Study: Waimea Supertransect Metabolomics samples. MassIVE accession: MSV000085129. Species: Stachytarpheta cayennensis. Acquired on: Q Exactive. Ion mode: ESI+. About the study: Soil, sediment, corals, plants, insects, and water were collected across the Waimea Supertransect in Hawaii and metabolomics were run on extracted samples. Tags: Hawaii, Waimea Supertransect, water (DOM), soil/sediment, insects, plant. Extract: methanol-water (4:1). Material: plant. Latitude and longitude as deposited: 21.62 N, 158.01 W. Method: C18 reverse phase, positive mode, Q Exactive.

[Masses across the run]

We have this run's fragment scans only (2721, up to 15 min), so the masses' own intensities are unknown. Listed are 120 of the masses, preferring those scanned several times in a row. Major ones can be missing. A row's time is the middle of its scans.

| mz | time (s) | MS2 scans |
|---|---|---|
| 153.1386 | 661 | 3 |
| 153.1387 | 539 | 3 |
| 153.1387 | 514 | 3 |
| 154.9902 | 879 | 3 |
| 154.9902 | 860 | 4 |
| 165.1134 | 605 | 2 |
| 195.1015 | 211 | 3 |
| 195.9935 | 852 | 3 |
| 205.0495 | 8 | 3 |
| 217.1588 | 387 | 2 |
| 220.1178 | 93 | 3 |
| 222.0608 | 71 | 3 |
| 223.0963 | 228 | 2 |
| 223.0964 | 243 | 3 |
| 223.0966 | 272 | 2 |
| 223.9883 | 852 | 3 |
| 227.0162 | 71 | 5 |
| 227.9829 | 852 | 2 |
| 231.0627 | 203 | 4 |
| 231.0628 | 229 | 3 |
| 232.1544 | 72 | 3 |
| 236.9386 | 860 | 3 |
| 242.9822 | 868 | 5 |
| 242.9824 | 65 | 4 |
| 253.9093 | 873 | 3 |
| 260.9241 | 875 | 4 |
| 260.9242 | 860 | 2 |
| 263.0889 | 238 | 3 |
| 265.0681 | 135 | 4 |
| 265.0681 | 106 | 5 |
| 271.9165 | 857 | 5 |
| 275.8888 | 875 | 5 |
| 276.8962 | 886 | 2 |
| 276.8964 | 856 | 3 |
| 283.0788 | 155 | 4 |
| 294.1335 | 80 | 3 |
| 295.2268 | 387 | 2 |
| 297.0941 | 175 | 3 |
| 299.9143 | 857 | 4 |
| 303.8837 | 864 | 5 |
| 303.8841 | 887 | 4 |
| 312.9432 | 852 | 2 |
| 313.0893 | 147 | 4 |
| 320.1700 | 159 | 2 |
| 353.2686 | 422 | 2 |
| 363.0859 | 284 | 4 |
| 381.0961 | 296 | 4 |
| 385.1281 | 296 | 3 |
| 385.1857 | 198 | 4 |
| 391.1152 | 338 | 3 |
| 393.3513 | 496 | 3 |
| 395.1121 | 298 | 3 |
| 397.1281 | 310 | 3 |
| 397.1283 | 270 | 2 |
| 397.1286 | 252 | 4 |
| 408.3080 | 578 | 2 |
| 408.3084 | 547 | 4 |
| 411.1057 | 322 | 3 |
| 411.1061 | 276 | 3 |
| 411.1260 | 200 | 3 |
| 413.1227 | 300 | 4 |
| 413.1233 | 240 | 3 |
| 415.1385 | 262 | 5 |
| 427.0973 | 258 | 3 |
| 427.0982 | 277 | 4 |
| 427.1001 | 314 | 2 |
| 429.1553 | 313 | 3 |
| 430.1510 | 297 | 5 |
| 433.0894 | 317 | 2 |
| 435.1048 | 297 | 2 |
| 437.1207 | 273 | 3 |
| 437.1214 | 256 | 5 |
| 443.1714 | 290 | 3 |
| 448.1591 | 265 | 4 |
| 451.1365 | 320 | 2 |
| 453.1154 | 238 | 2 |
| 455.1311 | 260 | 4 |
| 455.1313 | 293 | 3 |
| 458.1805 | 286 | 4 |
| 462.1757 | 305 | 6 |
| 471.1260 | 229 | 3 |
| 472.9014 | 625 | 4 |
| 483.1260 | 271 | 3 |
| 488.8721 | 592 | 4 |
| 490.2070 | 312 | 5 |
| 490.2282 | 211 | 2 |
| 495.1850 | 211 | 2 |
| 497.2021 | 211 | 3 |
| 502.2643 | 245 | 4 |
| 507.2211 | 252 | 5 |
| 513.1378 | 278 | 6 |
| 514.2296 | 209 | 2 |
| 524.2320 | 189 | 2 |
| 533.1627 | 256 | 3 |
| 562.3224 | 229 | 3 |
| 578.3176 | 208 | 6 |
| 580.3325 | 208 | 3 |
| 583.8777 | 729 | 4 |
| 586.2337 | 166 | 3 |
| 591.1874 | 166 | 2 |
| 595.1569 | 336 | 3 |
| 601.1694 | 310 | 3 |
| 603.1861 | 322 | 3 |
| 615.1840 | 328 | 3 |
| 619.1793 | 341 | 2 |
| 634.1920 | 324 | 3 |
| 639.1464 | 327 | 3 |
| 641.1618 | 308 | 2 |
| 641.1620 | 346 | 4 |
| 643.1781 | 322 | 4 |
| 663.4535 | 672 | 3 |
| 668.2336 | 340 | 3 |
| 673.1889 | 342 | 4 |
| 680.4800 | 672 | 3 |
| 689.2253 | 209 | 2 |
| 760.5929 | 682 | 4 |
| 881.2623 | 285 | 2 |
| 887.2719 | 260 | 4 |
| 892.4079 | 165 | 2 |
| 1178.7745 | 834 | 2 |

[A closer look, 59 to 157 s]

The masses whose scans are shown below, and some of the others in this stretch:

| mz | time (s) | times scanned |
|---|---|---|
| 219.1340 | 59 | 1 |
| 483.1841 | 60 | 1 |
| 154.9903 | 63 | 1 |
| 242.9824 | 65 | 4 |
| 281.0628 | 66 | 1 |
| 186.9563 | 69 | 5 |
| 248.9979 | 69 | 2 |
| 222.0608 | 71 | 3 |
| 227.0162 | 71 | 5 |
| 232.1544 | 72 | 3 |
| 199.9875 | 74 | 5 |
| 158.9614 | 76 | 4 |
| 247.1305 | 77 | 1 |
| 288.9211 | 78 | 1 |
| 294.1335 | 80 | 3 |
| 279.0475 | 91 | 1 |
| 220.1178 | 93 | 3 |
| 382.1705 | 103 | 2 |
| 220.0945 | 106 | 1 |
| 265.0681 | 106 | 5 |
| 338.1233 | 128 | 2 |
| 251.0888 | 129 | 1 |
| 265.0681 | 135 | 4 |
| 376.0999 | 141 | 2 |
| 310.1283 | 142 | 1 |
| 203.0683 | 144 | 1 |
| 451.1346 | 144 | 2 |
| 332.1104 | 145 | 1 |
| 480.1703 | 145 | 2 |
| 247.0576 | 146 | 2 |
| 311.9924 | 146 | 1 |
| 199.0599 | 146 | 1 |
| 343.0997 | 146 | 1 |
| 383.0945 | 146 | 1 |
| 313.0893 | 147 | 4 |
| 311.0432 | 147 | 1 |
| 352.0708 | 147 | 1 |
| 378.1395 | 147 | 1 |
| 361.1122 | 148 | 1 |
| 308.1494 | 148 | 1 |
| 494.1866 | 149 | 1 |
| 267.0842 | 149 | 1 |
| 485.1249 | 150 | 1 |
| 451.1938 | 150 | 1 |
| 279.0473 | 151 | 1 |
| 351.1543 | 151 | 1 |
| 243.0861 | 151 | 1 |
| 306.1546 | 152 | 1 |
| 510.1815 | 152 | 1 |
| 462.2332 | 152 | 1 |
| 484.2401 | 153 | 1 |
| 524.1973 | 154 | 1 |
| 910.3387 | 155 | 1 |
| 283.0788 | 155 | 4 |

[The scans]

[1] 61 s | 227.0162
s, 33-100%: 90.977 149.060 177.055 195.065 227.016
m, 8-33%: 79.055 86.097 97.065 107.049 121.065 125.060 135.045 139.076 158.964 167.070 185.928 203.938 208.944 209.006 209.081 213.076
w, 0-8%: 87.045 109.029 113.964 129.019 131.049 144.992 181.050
Mass differences fit H2O to 209.006. Low-mass fragments fit 129.019 C5H5O4+, 87.045 C4H7O2+.

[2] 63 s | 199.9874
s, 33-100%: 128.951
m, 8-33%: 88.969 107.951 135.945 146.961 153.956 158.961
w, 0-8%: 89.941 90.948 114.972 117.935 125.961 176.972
Likely inorganic or metal-containing ion. Estimated probability 0.80.

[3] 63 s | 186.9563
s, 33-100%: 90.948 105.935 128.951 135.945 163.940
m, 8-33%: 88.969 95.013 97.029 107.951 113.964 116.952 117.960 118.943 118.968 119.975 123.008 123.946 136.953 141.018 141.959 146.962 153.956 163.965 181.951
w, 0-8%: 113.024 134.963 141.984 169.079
Likely inorganic or metal-containing ion. Estimated probability 0.80.

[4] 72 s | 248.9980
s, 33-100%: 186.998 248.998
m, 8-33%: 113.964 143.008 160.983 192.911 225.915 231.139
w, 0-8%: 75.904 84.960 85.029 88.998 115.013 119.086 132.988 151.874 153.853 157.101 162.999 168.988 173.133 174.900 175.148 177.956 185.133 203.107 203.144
Likely inorganic or metal-containing ion. A better scan would help confirm this. Estimated probability 0.78.

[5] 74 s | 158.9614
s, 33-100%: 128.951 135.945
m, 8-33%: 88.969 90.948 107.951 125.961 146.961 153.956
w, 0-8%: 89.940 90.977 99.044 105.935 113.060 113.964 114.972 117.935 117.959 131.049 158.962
Likely salt cluster ion. Estimated probability 0.80.

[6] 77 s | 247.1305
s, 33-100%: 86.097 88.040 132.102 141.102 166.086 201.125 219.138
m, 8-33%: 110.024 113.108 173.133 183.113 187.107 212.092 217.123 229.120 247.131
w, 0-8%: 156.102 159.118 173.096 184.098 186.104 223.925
Mass differences fit H2O to 229.120, CH2O2 to 201.125. Low-mass fragments fit 156.102 C8H14NO2+, 132.102 C6H14NO2+, 113.108 C6H13N2+, 88.040 C3H6NO2+, 86.097 C5H12N+. Often a marker: 86.097 (leucine or isoleucine immonium); isomers are possible.

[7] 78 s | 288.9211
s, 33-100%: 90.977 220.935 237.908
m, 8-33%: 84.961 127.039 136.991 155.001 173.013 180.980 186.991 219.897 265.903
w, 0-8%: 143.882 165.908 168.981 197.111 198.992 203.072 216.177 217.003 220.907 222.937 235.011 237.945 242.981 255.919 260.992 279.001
Likely inorganic or metal-containing ion. Estimated probability 0.80.

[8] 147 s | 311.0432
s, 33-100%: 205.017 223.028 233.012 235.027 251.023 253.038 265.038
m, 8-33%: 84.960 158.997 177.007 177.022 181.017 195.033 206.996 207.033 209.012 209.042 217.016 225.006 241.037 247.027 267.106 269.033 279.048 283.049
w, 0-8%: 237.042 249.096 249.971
Likely metal adduct ion. Estimated probability 0.70.

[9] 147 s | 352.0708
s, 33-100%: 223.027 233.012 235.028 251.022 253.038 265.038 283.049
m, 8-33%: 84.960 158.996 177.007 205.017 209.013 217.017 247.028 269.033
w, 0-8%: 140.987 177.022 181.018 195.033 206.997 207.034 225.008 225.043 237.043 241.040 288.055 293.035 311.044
Likely metal adduct ion. Estimated probability 0.82.

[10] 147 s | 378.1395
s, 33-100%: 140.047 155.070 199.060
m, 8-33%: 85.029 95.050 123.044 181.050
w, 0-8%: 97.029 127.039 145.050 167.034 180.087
Glucosyringic acid, COc1cc(C(=O)O)cc(OC)c1OC1OC(CO)C(O)C(O)C1O or a close isomer (C15H20O10, [M+NH4]+). Estimated probability 0.94.
Fragment ions: 85.029 C4H5O2+ | 95.050 C6H7O+ | 123.044 C7H7O2+ | 140.047 C7H8O3+• | 155.070 C8H11O3+ | 180.087 C6H14NO5+ (C9H10O5 lost) | 181.050 C9H9O4+ (C6H15NO6 lost) | 199.060 C9H11O5+ (C6H13NO5 lost)
Ranked candidates for C15H20O10 [M+NH4]+: Glucosyringic acid, COc1cc(C(=O)O)cc(OC)c1OC1OC(CO)C(O)C(O)C1O (40%) | Benzoic acid + 1O, 2MeO, O-Hex, COc1cc(C(=O)OC2OC(CO)C(O)C(O)C2O)cc(OC)c1O (12%) | none of these (48%)

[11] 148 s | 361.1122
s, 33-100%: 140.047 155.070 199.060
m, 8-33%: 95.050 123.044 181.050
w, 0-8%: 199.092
Elutes with scan 10, and together they fit one molecule, C15H20O10, as [M+NH4]+ there and [M+H]+ here. The ion is then C15H21O10+.
Fragment ions: 95.050 C6H7O+ | 123.044 C7H7O2+ | 140.047 C7H8O3+• | 155.070 C8H11O3+ | 181.050 C9H9O4+ (C6H12O6 lost) | 199.060 C9H11O5+ (C6H10O5 lost)
Ranked candidates for C15H20O10 [M+H]+: Benzoic acid + 1O, 2MeO, O-Hex, COc1cc(C(=O)OC2OC(CO)C(O)C(O)C2O)cc(OC)c1O (29%) | Glucosyringic acid, COc1cc(C(=O)O)cc(OC)c1OC1OC(CO)C(O)C(O)C1O (13%) | none of these (58%)

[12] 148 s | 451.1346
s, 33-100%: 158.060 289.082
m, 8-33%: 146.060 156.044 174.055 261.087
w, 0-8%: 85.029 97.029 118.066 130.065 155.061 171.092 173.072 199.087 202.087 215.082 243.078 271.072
Likely formula C20H22N2O10 ([M+H]+, ion C20H23N2O10+). Estimated probability 0.85.
Fragment ions: 85.029 C4H5O2+ | 130.065 C9H8N+ | 146.060 C9H8NO+ | 156.044 C10H6NO+ | 158.060 C10H8NO+ | 173.072 C10H9N2O+ | 174.055 C10H8NO2+ | 202.087 C12H12NO2+ | 243.078 C13H11N2O3+ | 261.087 C13H13N2O4+ (C7H10O6 lost) | 271.072 C14H11N2O4+ (C6H12O6 lost) | 289.082 C14H13N2O5+ (C6H10O5 lost)
Ranked candidates: O=C(CC(NC(=O)c1cnc2ccccc2c1)C(=O)O)OC1OC(CO)C(O)C(O)C1O as [M+H]+ (in silico) (4%) | O=C(O)CC(NC(=O)CC1C(=O)N(C2OC(CO)C(O)C(O)C2O)c2ccccc21)C(=O)O as [M+H-H2O]+ (4%) | O=C(O)CC(NC(=O)c1cnc2ccccc2c1)C(=O)OC1OC(CO)C(O)C(O)C1O as [M+H]+ (in silico) (3%) | none of these (89%)

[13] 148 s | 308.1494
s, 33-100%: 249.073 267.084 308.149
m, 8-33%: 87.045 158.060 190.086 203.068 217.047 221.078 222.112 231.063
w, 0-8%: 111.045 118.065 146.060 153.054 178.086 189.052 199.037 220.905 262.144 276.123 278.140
Ion formula C16H22NO5+; adduct and structure open. A better scan would help confirm this.

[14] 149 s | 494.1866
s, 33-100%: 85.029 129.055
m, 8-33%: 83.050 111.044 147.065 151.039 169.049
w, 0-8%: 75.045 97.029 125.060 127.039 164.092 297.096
[M+NH4]+ of C20H28O13; a weak lead is COc1cc(C(=O)O)ccc1OC1OC(CO)C(O)C(O)C1OC1OC(C)C(O)C(O)C1O or something close to it. Estimated probability 0.53.
Fragment ions: 83.050 C5H7O+ | 85.029 C4H5O2+ | 111.044 C6H7O2+ | 129.055 C6H9O3+ | 147.065 C6H11O4+ | 151.039 C8H7O3+ | 169.049 C8H9O4+

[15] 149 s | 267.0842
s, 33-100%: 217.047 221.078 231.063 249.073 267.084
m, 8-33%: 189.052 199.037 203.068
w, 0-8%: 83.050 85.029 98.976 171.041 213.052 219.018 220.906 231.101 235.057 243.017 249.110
Ion formula probably C11H16NaO6+. This ion alone may not settle the call. Estimated probability 0.85.
Fragment ions: 85.029 C4H5O2+ (C7H11NaO4 lost) | 189.052 C9H10NaO3+ (C2H6O3 lost) | 203.068 C10H12NaO3+ (CH2O2 + H2O lost) | 221.078 C10H14NaO4+ (CH2O2 lost) | 249.073 C11H14NaO5+ (H2O lost) | 267.084 C11H16NaO6+ precursor

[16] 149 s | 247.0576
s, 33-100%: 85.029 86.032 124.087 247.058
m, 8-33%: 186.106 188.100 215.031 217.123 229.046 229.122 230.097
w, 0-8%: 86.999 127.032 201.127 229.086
Ion formula probably C11H12NaO5+. This ion alone may not settle the call.

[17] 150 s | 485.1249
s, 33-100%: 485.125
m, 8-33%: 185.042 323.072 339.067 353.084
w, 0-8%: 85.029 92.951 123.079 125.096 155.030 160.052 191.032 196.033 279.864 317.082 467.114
Ion formula probably C19H26NaO13+. A better scan would help confirm this.

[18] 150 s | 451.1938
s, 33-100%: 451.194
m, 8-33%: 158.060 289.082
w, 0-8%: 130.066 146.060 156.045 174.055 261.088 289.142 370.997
Mass differences fit C6H10O5 to 289.142.

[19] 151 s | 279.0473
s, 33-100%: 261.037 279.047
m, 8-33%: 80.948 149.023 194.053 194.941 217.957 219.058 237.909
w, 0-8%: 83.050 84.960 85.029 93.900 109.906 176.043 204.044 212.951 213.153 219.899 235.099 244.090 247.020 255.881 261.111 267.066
Likely inorganic or metal-containing ion. Estimated probability 0.80.

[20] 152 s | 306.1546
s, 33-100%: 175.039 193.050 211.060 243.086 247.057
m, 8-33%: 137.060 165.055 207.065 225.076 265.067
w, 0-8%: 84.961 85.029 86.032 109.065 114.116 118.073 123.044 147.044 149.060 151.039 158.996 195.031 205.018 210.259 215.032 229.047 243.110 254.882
Likely formula C13H20O7 ([M+NH4]+, ion C13H24NO7+). Estimated probability 0.85.
Fragment ions: 109.065 C7H9O+ (C6H15NO6 lost) | 123.044 C7H7O2+ | 137.060 C8H9O2+ | 147.044 C9H7O2+ | 149.060 C9H9O2+ | 151.039 C8H7O3+ | 165.055 C9H9O3+ | 175.039 C10H7O3+ | 193.050 C10H9O4+ | 207.065 C11H11O4+ | 211.060 C10H11O5+ | 225.076 C11H13O5+ | 243.086 C11H15O6+

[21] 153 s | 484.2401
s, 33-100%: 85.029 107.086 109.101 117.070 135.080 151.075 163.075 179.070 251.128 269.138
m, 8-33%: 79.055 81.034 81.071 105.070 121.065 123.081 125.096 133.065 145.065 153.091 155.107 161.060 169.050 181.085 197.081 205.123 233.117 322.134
Low-mass fragments fit 155.107 C9H15O2+, 135.080 C9H11O+, 125.096 C8H13O+, 123.081 C8H11O+, 121.065 C8H9O+, 117.070 C9H9+, 109.101 C8H13+, 107.086 C8H11+, 105.070 C8H9+, 85.029 C4H5O2+, 81.071 C6H9+, 81.034 C5H5O+, 79.055 C6H7+.

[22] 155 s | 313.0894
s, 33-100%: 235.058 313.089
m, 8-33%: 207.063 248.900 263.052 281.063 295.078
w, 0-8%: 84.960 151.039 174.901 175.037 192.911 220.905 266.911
Ion formula probably C12H18NaO8+. This ion alone may not settle the call. Estimated probability 0.79.
Fragment ions: 151.039 C8H7O3+ | 175.037 C8H8NaO3+ (C4H10O5 lost) | 207.063 C9H12NaO4+ (C3H6O4 lost) | 235.058 C10H12NaO5+ (C2H6O3 lost) | 281.063 C11H14NaO7+ (CH4O lost) | 313.089 C12H18NaO8+ precursor

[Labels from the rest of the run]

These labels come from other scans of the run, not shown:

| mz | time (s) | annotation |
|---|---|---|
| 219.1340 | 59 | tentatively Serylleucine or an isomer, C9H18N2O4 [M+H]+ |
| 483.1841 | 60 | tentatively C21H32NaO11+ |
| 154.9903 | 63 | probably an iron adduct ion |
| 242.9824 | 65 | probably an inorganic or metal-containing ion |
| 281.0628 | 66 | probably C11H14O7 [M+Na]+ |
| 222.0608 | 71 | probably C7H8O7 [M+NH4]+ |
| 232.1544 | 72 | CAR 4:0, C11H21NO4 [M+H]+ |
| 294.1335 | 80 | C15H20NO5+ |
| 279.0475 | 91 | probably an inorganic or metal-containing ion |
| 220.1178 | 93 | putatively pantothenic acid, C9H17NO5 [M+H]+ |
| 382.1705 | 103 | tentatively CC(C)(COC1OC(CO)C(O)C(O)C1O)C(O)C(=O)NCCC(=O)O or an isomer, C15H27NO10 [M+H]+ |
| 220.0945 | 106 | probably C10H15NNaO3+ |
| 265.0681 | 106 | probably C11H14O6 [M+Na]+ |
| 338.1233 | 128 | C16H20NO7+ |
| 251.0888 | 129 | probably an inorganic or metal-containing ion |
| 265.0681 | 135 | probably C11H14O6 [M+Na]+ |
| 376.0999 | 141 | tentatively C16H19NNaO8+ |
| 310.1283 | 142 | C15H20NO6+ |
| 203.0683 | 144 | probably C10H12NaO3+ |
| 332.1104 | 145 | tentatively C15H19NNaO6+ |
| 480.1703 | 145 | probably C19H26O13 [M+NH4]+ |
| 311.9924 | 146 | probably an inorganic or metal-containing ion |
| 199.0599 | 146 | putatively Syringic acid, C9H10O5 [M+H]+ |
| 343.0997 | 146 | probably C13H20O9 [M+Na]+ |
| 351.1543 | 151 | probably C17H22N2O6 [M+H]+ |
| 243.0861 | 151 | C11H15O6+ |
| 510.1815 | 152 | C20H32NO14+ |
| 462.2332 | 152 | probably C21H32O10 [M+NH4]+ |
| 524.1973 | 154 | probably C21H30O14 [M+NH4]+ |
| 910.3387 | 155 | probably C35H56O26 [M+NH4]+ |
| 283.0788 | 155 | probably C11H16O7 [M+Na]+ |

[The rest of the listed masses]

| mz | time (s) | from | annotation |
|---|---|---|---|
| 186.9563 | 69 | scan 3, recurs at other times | probably an inorganic or metal-containing ion (perhaps background, or a peak's tail) |
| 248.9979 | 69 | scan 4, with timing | probably [M+2Na-H]+ of the molecule that gives 222.0608 (C7H8O7) |
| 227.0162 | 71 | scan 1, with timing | probably [M+Na]+ of the molecule that gives 222.0608 (C7H8O7) |
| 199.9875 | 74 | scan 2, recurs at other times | probably an inorganic or metal-containing ion (perhaps background, or a peak's tail) |
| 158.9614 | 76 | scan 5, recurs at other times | probably a salt cluster ion (perhaps background, or a peak's tail) |
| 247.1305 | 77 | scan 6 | unknown |
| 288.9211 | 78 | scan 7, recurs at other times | probably an inorganic or metal-containing ion (perhaps background, or a peak's tail) |
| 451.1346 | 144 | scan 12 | probably C20H22N2O10 [M+H]+ |
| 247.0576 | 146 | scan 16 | tentatively C11H12NaO5+ |
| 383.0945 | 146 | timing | probably [M+Na]+ of the molecule that gives 378.1395 (Glucosyringic acid or an isomer) |
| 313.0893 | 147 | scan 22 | tentatively C12H18NaO8+ |
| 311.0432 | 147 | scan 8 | probably a metal adduct ion |
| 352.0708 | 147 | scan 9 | probably a metal adduct ion |
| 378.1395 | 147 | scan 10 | Glucosyringic acid or an isomer, C15H20O10 [M+NH4]+ |
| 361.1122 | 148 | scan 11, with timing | probably [M+H]+ of the molecule that gives 378.1395 (Glucosyringic acid or an isomer) |
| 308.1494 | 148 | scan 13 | probably C16H22NO5+ |
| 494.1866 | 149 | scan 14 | tentatively COc1cc(C(=O)O)ccc1OC1OC(CO)C(O)C(O)C1OC1OC(C)C(O)C(O)C1O or an isomer, C20H28O13 [M+NH4]+ |
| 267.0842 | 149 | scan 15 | tentatively C11H16NaO6+ |
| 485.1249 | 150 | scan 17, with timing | probably [M+Na]+ of the molecule that gives 480.1703 (C19H26O13) |
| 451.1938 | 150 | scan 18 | unknown |
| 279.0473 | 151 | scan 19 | probably an inorganic or metal-containing ion |
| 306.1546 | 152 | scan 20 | probably C13H20O7 [M+NH4]+ |
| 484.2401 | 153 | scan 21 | unknown |

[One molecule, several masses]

- At 71 s, 3 masses probably come from one molecule, C7H8O7: 222.0608 [M+NH4]+, 227.0162 [M+Na]+ and 248.9979 [M+2Na-H]+.
- At 145 s, 2 masses probably come from one molecule, C19H26O13: 480.1703 [M+NH4]+ and 485.1249 [M+Na]+.
- At 147 s, 3 masses probably come from one molecule, Glucosyringic acid or an isomer (C15H20O10): 378.1395 [M+NH4]+, 361.1122 [M+H]+ and 383.0945 [M+Na]+.